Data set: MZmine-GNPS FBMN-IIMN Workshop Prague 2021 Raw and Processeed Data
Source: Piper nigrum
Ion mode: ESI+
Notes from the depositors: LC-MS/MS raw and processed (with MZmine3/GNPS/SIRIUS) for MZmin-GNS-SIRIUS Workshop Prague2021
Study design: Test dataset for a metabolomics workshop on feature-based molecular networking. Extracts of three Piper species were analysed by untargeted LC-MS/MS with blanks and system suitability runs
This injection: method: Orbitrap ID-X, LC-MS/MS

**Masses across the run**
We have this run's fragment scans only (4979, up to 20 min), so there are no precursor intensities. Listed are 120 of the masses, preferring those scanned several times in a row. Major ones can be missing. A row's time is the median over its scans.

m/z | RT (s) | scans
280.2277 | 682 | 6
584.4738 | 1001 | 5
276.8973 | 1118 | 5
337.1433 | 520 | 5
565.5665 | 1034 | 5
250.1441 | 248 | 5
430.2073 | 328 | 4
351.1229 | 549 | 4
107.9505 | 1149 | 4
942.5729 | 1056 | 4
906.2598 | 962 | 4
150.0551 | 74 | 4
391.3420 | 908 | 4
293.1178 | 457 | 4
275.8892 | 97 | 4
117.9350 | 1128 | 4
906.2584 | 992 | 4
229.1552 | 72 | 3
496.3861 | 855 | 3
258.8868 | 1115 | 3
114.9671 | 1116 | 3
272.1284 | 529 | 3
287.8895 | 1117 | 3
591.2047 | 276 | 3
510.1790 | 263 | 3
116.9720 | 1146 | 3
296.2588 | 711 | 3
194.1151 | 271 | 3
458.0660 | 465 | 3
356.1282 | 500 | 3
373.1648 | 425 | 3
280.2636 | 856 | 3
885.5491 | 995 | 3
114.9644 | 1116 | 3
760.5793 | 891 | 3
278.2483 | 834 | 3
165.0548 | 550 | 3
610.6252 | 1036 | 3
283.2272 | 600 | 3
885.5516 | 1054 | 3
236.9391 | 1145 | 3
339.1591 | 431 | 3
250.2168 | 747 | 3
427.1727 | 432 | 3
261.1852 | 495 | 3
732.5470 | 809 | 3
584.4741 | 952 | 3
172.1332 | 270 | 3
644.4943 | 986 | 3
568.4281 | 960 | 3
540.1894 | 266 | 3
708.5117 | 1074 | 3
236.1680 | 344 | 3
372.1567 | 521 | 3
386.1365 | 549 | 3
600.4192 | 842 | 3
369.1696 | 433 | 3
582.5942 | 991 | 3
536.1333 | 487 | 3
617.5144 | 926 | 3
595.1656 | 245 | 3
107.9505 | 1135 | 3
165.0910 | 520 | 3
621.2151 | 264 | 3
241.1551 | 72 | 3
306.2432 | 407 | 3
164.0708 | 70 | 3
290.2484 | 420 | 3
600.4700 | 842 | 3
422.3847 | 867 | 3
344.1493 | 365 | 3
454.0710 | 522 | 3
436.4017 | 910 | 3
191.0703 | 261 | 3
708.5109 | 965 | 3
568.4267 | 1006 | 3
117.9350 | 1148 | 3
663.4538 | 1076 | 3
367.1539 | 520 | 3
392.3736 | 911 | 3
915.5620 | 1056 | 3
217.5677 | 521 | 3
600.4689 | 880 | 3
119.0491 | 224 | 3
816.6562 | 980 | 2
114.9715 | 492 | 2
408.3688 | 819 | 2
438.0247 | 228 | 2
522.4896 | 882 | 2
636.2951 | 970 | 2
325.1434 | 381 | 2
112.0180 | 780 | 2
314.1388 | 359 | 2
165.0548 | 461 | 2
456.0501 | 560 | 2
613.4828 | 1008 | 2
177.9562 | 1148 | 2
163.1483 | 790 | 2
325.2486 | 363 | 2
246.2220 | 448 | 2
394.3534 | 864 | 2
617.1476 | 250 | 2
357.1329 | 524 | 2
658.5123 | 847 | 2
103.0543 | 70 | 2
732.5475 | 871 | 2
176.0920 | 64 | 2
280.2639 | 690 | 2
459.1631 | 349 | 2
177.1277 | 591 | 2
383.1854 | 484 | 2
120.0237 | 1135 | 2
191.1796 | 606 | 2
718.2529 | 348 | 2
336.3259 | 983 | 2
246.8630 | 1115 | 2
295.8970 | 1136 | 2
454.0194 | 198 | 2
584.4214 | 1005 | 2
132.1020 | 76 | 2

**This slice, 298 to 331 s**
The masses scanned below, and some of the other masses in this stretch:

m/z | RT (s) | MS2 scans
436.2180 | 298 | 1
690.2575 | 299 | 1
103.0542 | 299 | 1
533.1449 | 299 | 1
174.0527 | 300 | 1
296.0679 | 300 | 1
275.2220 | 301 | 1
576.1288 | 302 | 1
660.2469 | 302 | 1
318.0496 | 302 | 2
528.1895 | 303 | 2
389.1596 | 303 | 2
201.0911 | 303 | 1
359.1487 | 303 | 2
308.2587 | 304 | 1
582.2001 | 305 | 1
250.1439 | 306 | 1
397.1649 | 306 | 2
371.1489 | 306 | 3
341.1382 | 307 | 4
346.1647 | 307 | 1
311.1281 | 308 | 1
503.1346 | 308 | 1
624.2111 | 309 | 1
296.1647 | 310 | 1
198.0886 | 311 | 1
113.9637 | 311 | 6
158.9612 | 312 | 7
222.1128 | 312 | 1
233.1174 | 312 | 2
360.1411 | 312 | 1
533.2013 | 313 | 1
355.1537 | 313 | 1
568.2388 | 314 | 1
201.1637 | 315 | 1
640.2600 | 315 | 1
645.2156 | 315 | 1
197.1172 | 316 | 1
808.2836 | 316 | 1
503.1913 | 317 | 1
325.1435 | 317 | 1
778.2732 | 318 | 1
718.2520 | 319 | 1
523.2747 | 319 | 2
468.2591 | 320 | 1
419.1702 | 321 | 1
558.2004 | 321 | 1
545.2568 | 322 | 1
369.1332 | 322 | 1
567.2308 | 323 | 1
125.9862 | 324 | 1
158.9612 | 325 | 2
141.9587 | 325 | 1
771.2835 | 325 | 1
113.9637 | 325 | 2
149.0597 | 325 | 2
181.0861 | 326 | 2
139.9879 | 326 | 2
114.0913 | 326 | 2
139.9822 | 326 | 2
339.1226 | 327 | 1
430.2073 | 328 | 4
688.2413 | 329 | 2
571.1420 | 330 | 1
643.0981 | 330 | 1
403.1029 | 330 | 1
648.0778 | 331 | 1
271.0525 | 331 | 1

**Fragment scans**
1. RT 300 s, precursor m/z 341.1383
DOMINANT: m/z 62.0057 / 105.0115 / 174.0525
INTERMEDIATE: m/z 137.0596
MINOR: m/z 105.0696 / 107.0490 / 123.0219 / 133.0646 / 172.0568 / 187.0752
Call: Best ion formula, uncertain: C20H21O5+. Estimated probability 0.84.
Structure candidates for C20H22O6 [M+H-H2O]+, most likely first: pinoresinol, COc1cc(C2OCC3C(c4ccc(O)c(OC)c4)OCC23)ccc1O (0.10); Dehydrodiconiferyl alcohol, COc1cc(C2Oc3c(OC)cc(C=CCO)cc3C2CO)ccc1O (0.06); none of these (0.84)
Annotated peaks: 187.0752 C12H11O2+; 137.0596 C8H9O2+; 133.0646 C9H9O+; 107.0490 C7H7O+; 105.0696 C8H9+

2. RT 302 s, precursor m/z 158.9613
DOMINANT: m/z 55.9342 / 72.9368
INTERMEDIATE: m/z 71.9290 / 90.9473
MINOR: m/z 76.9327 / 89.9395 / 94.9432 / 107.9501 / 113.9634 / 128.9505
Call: Reads as salt cluster ion. Estimated probability 0.80.

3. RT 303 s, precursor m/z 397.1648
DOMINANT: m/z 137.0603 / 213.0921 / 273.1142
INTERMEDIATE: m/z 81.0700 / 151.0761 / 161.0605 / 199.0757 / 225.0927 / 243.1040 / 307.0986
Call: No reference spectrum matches. No confident formula. By mass alone: 81.0700 C6H9+.

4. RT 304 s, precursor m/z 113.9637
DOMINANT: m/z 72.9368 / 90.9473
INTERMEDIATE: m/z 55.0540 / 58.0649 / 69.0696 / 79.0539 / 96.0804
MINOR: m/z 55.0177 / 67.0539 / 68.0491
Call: Reads as iron adduct ion (FeC2H4NO+). A better scan would help confirm this. Estimated probability 0.95.

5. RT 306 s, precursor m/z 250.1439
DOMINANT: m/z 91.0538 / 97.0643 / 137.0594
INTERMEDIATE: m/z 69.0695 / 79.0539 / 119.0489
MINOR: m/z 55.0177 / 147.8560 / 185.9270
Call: Composition C14H20NO3+; not identified further. Estimated probability 1.00.
Annotated peaks: 137.0594 C8H9O2+; 119.0489 C8H7O+; 97.0643 C6H9O+; 91.0538 C7H7+; 79.0539 C6H7+; 69.0695 C5H9+; 55.0177 C3H3O+

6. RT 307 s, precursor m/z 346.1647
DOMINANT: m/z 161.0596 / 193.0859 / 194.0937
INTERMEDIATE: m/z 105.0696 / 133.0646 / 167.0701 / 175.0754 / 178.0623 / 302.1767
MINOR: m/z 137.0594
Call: Composition C19H24NO5+; not identified further. Estimated probability 0.98.
Annotated peaks: 194.0937 C11H14O3+•; 193.0859 C11H13O3+; 178.0623 C10H10O3+•; 175.0754 C11H11O2+; 167.0701 C9H11O3+; 161.0596 C10H9O2+; 137.0594 C8H9O2+; 133.0646 C9H9O+; 105.0696 C8H9+

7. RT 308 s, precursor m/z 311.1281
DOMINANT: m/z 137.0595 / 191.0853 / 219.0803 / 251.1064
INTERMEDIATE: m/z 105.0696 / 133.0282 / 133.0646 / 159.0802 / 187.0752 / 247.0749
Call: Composition C19H19O4+; not identified further. Estimated probability 1.00.
Annotated peaks: 251.1064 C17H15O2+; 247.0749 C17H11O2+; 219.0803 C16H11O+; 191.0853 C15H11+; 187.0752 C12H11O2+; 159.0802 C11H11O+; 137.0595 C8H9O2+; 133.0646 C9H9O+; 133.0282 C8H5O2+; 105.0696 C8H9+

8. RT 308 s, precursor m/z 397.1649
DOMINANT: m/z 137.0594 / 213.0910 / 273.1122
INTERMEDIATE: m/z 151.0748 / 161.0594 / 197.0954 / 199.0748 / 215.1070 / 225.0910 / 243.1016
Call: Composition C23H25O6+; not identified further. Estimated probability 0.98.
Annotated peaks: 273.1122 C16H17O4+; 243.1016 C15H15O3+; 225.0910 C15H13O2+; 215.1070 C14H15O2+; 213.0910 C14H13O2+; 199.0748 C13H11O2+; 197.0954 C14H13O+; 161.0594 C10H9O2+; 151.0748 C9H11O2+; 137.0594 C8H9O2+

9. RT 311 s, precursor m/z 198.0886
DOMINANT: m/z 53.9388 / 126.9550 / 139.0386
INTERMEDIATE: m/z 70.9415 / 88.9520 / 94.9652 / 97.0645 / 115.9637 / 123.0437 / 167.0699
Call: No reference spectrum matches. No confident formula. By mass alone: 139.0386 C7H7O3+, 123.0437 C7H7O2+, 97.0645 C6H9O+.

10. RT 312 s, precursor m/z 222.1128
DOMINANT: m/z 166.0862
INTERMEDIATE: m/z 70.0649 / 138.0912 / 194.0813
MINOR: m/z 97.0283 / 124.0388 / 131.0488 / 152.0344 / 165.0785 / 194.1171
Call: Ion C12H16NO3+, likely [M+H]+ of C12H15NO3; structure open. Estimated probability 0.71.
Annotated peaks: 194.1171 C11H16NO2+; 194.0813 C10H12NO3+; 166.0862 C9H12NO2+; 138.0912 C8H12NO+; 131.0488 C9H7O+; 70.0649 C4H8N+

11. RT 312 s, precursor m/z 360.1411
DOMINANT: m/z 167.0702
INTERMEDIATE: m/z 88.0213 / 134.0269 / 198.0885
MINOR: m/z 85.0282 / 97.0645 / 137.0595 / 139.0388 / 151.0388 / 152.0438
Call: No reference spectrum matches. Ranked ion formulas (unconfirmed): C15H26N3O3S2+, score 0.22. Losses from the precursor: C6H10O5 to 198.0885. By mass alone: 167.0702 C9H11O3+, 139.0388 C7H7O3+, 85.0282 C4H5O2+.

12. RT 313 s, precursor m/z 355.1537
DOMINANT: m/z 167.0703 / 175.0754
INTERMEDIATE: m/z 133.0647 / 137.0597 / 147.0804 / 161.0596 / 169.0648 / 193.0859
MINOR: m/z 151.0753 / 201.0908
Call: Composition C21H23O5+; not identified further. Estimated probability 0.99.
Annotated peaks: 201.0908 C13H13O2+; 193.0859 C11H13O3+; 175.0754 C11H11O2+; 169.0648 C12H9O+; 167.0703 C9H11O3+; 161.0596 C10H9O2+; 151.0753 C9H11O2+; 147.0804 C10H11O+; 137.0597 C8H9O2+; 133.0647 C9H9O+

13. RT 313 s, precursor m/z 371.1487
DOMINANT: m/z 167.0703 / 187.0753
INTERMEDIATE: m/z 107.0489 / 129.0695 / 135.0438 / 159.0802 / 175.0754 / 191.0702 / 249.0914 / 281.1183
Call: Best ion formula, uncertain: C21H23O6+. Estimated probability 0.78.
Annotated peaks: 191.0702 C11H11O3+; 187.0753 C12H11O2+; 175.0754 C11H11O2+; 167.0703 C9H11O3+; 159.0802 C11H11O+; 135.0438 C8H7O2+; 129.0695 C10H9+; 107.0489 C7H7O+

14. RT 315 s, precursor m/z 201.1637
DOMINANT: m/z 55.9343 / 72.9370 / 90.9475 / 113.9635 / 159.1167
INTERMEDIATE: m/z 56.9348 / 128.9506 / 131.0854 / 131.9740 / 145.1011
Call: Best ion formula, uncertain: C15H21+. Much of the strong signal is not assigned to this ion.

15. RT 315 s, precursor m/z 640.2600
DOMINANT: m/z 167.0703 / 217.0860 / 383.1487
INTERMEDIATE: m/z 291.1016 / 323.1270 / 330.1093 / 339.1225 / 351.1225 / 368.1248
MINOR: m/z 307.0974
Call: Ion C30H42NO14+, likely [M+NH4]+ of C30H38O14; structure open. Estimated probability 0.99.
Structure candidates for C30H38O14 [M+NH4]+, most likely first: COc1cc(C2OCC3C(c4cc(OC)c(OC5OC(COC(C)=O)C(O)C(O)C5O)c(OC)c4)OCC23)cc(OC)c1O (0.12); none of these (0.88)
Annotated peaks: 383.1487 C22H23O6+; 368.1248 C21H20O6+•; 351.1225 C21H19O5+; 339.1225 C20H19O5+; 330.1093 C18H18O6+•; 323.1270 C20H19O4+; 291.1016 C19H15O3+; 217.0860 C13H13O3+; 167.0703 C9H11O3+

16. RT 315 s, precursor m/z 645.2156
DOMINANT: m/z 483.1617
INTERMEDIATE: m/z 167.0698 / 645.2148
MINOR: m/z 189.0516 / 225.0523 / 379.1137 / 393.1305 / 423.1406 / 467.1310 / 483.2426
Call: Appears at about the same time as scan 15, and together they fit one molecule, C30H38O14, as [M+NH4]+ there and [M+Na]+ here. The ion is then C30H38NaO14+.
Annotated peaks: 645.2148 precursor; 483.1617 C24H28NaO9+; 423.1406 C22H24NaO7+; 379.1137 C20H20NaO6+; 189.0516 C9H10NaO3+; 167.0698 C9H11O3+

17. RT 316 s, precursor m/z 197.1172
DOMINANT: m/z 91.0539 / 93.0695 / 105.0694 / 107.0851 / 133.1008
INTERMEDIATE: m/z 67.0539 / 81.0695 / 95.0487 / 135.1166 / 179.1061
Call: Ion C11H17O3+, likely [M+H]+ of C11H16O3; structure open. Estimated probability 0.95.
Structure candidates for C11H16O3 [M+H]+, most likely first: Loliolide, CC1(C)CC(O)CC2(C)OC(=O)C=C12 (0.28); 9-ethyl-8-hydroxy-4-oxatricyclo[5.2.1.02,6]decan-3-one, CCC1C(O)C2CC1C1C(=O)OCC21 (0.09); 8-hydroxy-5,5-dimethyl-4-oxatricyclo[5.2.1.02,6]decan-3-one, CC1(C)OC(=O)C2C3CC(O)C(C3)C21 (0.07); 8-ethyl-9-hydroxy-4-oxatricyclo[5.2.1.02,6]decan-3-one, CCC1C(O)C2CC1C1COC(=O)C21 (0.06); none of these (0.50)
Annotated peaks: 179.1061 C11H15O2+; 135.1166 C10H15+; 133.1008 C10H13+; 107.0851 C8H11+; 105.0694 C8H9+; 95.0487 C6H7O+; 93.0695 C7H9+; 91.0539 C7H7+; 81.0695 C6H9+; 67.0539 C5H7+

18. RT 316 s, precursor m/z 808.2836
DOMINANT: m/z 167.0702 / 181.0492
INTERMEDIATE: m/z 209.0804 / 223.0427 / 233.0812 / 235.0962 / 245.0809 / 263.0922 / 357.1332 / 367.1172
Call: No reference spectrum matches. No confident formula. By mass alone: 167.0702 C9H11O3+.

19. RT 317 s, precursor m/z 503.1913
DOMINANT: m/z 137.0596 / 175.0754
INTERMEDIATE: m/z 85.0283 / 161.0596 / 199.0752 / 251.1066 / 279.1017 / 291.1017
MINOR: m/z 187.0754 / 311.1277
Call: Composition C26H31O10+; not identified further. Estimated probability 1.00.
Annotated peaks: 311.1277 C19H19O4+; 291.1017 C19H15O3+; 279.1017 C18H15O3+; 251.1066 C17H15O2+; 199.0752 C13H11O2+; 187.0754 C12H11O2+; 175.0754 C11H11O2+; 161.0596 C10H9O2+; 137.0596 C8H9O2+; 85.0283 C4H5O2+

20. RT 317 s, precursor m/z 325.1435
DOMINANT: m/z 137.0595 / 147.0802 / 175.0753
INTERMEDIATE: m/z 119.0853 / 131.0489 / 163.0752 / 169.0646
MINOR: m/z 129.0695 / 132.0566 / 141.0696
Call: Composition C20H21O4+; not identified further. Estimated probability 0.99.
Annotated peaks: 175.0753 C11H11O2+; 169.0646 C12H9O+; 163.0752 C10H11O2+; 147.0802 C10H11O+; 141.0696 C11H9+; 137.0595 C8H9O2+; 131.0489 C9H7O+; 129.0695 C10H9+; 119.0853 C9H11+

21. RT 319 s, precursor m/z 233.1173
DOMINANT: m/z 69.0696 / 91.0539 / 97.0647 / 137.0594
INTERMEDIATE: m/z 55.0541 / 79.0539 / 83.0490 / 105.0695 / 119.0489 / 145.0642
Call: Composition C14H17O3+; not identified further. Estimated probability 1.00.
Annotated peaks: 145.0642 C10H9O+; 137.0594 C8H9O2+; 119.0489 C8H7O+; 105.0695 C8H9+; 97.0647 C6H9O+; 91.0539 C7H7+; 83.0490 C5H7O+; 79.0539 C6H7+; 69.0696 C5H9+; 55.0541 C4H7+

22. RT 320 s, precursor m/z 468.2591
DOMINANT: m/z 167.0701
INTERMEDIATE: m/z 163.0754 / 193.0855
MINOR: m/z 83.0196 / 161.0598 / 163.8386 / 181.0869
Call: Ion C24H38NO8+, likely [M+NH4]+ of C24H34O8; structure open. Estimated probability 0.93.
Structure candidates for C24H34O8 [M+NH4]+, most likely first: COCC(Cc1cc(OC)c(O)c(OC)c1)C(COC)Cc1cc(OC)c(O)c(OC)c1 (in silico) (0.09); COc1cc(CC(CCO)C(O)CC(O)CCc2cc(OC)c(O)c(OC)c2)ccc1O (0.06); none of these (0.85)
Annotated peaks: 193.0855 C11H13O3+; 167.0701 C9H11O3+; 163.0754 C10H11O2+; 161.0598 C10H9O2+

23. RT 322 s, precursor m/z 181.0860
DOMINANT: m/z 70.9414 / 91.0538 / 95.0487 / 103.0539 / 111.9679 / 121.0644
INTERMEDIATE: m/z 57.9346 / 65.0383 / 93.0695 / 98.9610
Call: Composition C10H13O3+; not identified further. Estimated probability 1.00.
Annotated peaks: 121.0644 C8H9O+; 103.0539 C8H7+; 95.0487 C6H7O+; 93.0695 C7H9+; 91.0538 C7H7+; 65.0383 C5H5+

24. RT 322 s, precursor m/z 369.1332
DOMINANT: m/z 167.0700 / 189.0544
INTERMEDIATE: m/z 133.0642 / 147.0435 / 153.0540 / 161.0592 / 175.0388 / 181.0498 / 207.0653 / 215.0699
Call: Best ion formula, uncertain: C21H21O6+. Estimated probability 0.61.
Annotated peaks: 215.0699 C13H11O3+; 207.0653 C11H11O4+; 189.0544 C11H9O3+; 181.0498 C9H9O4+; 175.0388 C10H7O3+; 167.0700 C9H11O3+; 161.0592 C10H9O2+; 153.0540 C8H9O3+; 147.0435 C9H7O2+; 133.0642 C9H9O+

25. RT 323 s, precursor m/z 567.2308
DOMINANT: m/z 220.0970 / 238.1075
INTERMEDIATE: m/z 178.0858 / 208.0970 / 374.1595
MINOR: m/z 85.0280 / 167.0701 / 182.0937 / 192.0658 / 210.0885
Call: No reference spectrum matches. No confident formula. By mass alone: 167.0701 C9H11O3+, 85.0280 C4H5O2+.

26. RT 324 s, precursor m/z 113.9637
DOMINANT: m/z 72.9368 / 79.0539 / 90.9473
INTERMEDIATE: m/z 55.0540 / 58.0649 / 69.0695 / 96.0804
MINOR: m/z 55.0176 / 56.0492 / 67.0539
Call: Reads as iron adduct ion (FeC2H4NO+). A better scan would help confirm this. Estimated probability 0.95.

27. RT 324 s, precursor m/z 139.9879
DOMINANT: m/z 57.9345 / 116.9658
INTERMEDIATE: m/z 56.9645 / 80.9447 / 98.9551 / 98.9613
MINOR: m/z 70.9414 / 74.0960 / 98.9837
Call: Reads as inorganic or metal-containing ion. Estimated probability 0.80.

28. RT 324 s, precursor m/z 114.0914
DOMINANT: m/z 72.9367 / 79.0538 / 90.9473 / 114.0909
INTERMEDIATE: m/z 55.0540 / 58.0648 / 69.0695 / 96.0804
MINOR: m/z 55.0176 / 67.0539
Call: Ion C6H12NO+, likely [M+H]+ of C6H11NO; structure open.

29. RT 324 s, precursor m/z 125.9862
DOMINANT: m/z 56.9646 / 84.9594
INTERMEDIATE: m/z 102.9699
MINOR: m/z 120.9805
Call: Reads as calcium adduct ion (CaC3H4NO2+). Estimated probability 0.65.

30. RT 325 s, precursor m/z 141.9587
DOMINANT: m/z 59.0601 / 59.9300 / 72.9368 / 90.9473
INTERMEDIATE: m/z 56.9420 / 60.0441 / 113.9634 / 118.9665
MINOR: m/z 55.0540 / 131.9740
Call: Reads as inorganic or metal-containing ion. Estimated probability 0.80.

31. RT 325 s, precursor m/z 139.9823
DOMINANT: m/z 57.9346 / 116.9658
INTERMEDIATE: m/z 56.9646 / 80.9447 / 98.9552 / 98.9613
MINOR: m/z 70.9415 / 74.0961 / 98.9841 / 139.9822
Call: Reads as inorganic or metal-containing ion. Estimated probability 0.80.

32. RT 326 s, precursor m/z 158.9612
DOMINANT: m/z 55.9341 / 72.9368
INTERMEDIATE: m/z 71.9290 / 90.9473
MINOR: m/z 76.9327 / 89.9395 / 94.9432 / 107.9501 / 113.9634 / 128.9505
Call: Reads as inorganic or metal-containing ion. Estimated probability 0.80.

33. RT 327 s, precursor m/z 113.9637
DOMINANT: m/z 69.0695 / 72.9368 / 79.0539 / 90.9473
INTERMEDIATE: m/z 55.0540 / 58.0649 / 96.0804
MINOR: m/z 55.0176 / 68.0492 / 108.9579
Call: Reads as iron adduct ion (FeC2H4NO+). A better scan would help confirm this. Estimated probability 0.95.

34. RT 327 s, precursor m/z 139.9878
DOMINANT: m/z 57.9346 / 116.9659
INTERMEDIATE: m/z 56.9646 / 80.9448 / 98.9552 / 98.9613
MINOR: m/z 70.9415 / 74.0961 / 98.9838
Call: Reads as inorganic or metal-containing ion. Estimated probability 0.80.

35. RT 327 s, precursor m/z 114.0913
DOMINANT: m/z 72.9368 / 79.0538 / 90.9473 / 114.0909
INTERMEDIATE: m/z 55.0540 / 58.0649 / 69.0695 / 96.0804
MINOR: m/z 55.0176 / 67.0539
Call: Ion C6H12NO+, likely [M+H]+ of C6H11NO; structure open.

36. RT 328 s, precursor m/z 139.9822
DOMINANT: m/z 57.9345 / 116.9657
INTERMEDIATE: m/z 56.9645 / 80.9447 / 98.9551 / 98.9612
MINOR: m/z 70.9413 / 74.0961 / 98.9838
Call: Reads as inorganic or metal-containing ion. Estimated probability 0.80.

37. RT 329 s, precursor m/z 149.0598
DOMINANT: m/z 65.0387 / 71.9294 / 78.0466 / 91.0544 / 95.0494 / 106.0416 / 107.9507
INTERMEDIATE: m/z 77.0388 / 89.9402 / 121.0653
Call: Composition C9H9O2+; not identified further. Estimated probability 1.00.
Annotated peaks: 121.0653 C8H9O+; 106.0416 C7H6O+•; 95.0494 C6H7O+; 91.0544 C7H7+; 78.0466 C6H6+•; 77.0388 C6H5+; 65.0387 C5H5+

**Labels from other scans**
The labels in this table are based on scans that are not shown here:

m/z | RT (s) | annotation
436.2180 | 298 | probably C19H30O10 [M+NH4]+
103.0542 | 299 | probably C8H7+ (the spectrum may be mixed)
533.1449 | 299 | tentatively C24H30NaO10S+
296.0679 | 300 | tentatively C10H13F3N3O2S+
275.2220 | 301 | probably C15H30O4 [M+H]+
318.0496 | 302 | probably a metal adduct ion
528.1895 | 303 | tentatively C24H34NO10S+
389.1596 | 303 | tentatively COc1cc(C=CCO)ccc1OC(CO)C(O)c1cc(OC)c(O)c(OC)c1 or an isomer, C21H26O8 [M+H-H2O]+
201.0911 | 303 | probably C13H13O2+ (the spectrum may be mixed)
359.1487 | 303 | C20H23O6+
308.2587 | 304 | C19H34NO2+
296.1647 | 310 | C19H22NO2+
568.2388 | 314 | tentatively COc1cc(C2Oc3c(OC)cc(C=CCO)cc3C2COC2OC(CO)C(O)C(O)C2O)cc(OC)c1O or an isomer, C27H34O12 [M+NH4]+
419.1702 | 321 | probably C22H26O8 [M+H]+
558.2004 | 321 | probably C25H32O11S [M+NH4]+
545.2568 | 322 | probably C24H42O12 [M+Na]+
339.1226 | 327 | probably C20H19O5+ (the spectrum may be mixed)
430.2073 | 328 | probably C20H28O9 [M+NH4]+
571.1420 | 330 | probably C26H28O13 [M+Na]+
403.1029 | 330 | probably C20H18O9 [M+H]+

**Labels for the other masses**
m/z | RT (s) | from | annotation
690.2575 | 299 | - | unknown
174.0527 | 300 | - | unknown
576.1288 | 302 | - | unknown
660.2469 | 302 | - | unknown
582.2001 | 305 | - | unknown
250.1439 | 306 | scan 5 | C14H20NO3+
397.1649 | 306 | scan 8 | C23H25O6+
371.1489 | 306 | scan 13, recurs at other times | tentatively C21H23O6+ (perhaps background, or a peak's tail)
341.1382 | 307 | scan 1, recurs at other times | tentatively C20H21O5+ (perhaps background, or a peak's tail)
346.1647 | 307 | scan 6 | C19H24NO5+
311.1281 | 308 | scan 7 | C19H19O4+
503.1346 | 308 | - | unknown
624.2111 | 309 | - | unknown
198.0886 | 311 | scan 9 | unknown
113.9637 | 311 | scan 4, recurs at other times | probably an iron adduct ion (perhaps background, or a peak's tail)
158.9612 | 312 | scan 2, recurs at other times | probably a salt cluster ion (perhaps background, or a peak's tail)
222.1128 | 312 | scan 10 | probably C12H15NO3 [M+H]+
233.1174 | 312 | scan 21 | C14H17O3+
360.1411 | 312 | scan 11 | unknown
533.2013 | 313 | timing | probably [M+H-H2O]+ of the molecule that gives 568.2388 (C27H34O12)
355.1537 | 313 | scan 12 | C21H23O5+
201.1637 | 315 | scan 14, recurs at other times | tentatively C15H21+ (the spectrum may be mixed) (perhaps background, or a peak's tail)
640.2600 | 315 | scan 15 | probably C30H38O14 [M+NH4]+
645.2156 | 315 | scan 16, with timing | probably [M+Na]+ of the molecule that gives 640.2600 (C30H38O14)
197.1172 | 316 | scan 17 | probably C11H16O3 [M+H]+
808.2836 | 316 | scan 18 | unknown
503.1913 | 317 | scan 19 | C26H31O10+
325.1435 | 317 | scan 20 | C20H21O4+
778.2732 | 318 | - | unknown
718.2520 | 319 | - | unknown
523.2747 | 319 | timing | probably [M+H]+ of the molecule that gives 545.2568 (C24H42O12)
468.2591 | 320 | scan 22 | probably C24H34O8 [M+NH4]+
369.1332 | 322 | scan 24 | tentatively C21H21O6+
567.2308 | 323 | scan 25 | unknown
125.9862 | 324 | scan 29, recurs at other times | probably a calcium adduct ion (perhaps background, or a peak's tail)
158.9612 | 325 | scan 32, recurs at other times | probably an inorganic or metal-containing ion (perhaps background, or a peak's tail)
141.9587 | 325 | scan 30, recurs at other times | probably an inorganic or metal-containing ion (perhaps background, or a peak's tail)
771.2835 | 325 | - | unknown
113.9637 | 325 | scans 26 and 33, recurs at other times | probably an iron adduct ion (perhaps background, or a peak's tail)
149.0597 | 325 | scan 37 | C9H9O2+
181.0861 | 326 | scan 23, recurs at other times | C10H13O3+ (perhaps background, or a peak's tail)
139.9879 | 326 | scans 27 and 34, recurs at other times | probably an inorganic or metal-containing ion (perhaps background, or a peak's tail)
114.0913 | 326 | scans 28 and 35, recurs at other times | probably C6H11NO [M+H]+ (perhaps background, or a peak's tail)
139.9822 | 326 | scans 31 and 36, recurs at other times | probably an inorganic or metal-containing ion (perhaps background, or a peak's tail)
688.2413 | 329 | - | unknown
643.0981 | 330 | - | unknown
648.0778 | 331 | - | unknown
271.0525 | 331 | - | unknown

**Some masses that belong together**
- At 314 s, 2 masses probably come from one molecule, tentatively COc1cc(C2Oc3c(OC)cc(C=CCO)cc3C2COC2OC(CO)C(O)C(O)C2O)cc(OC)c1O or an isomer (C27H34O12): 568.2388 [M+NH4]+ and 533.2013 [M+H-H2O]+.
- At 315 s, 2 masses probably come from one molecule, C30H38O14: 640.2600 [M+NH4]+ and 645.2156 [M+Na]+.
- At 322 s, 2 masses probably come from one molecule, C24H42O12: 545.2568 [M+Na]+ and 523.2747 [M+H]+.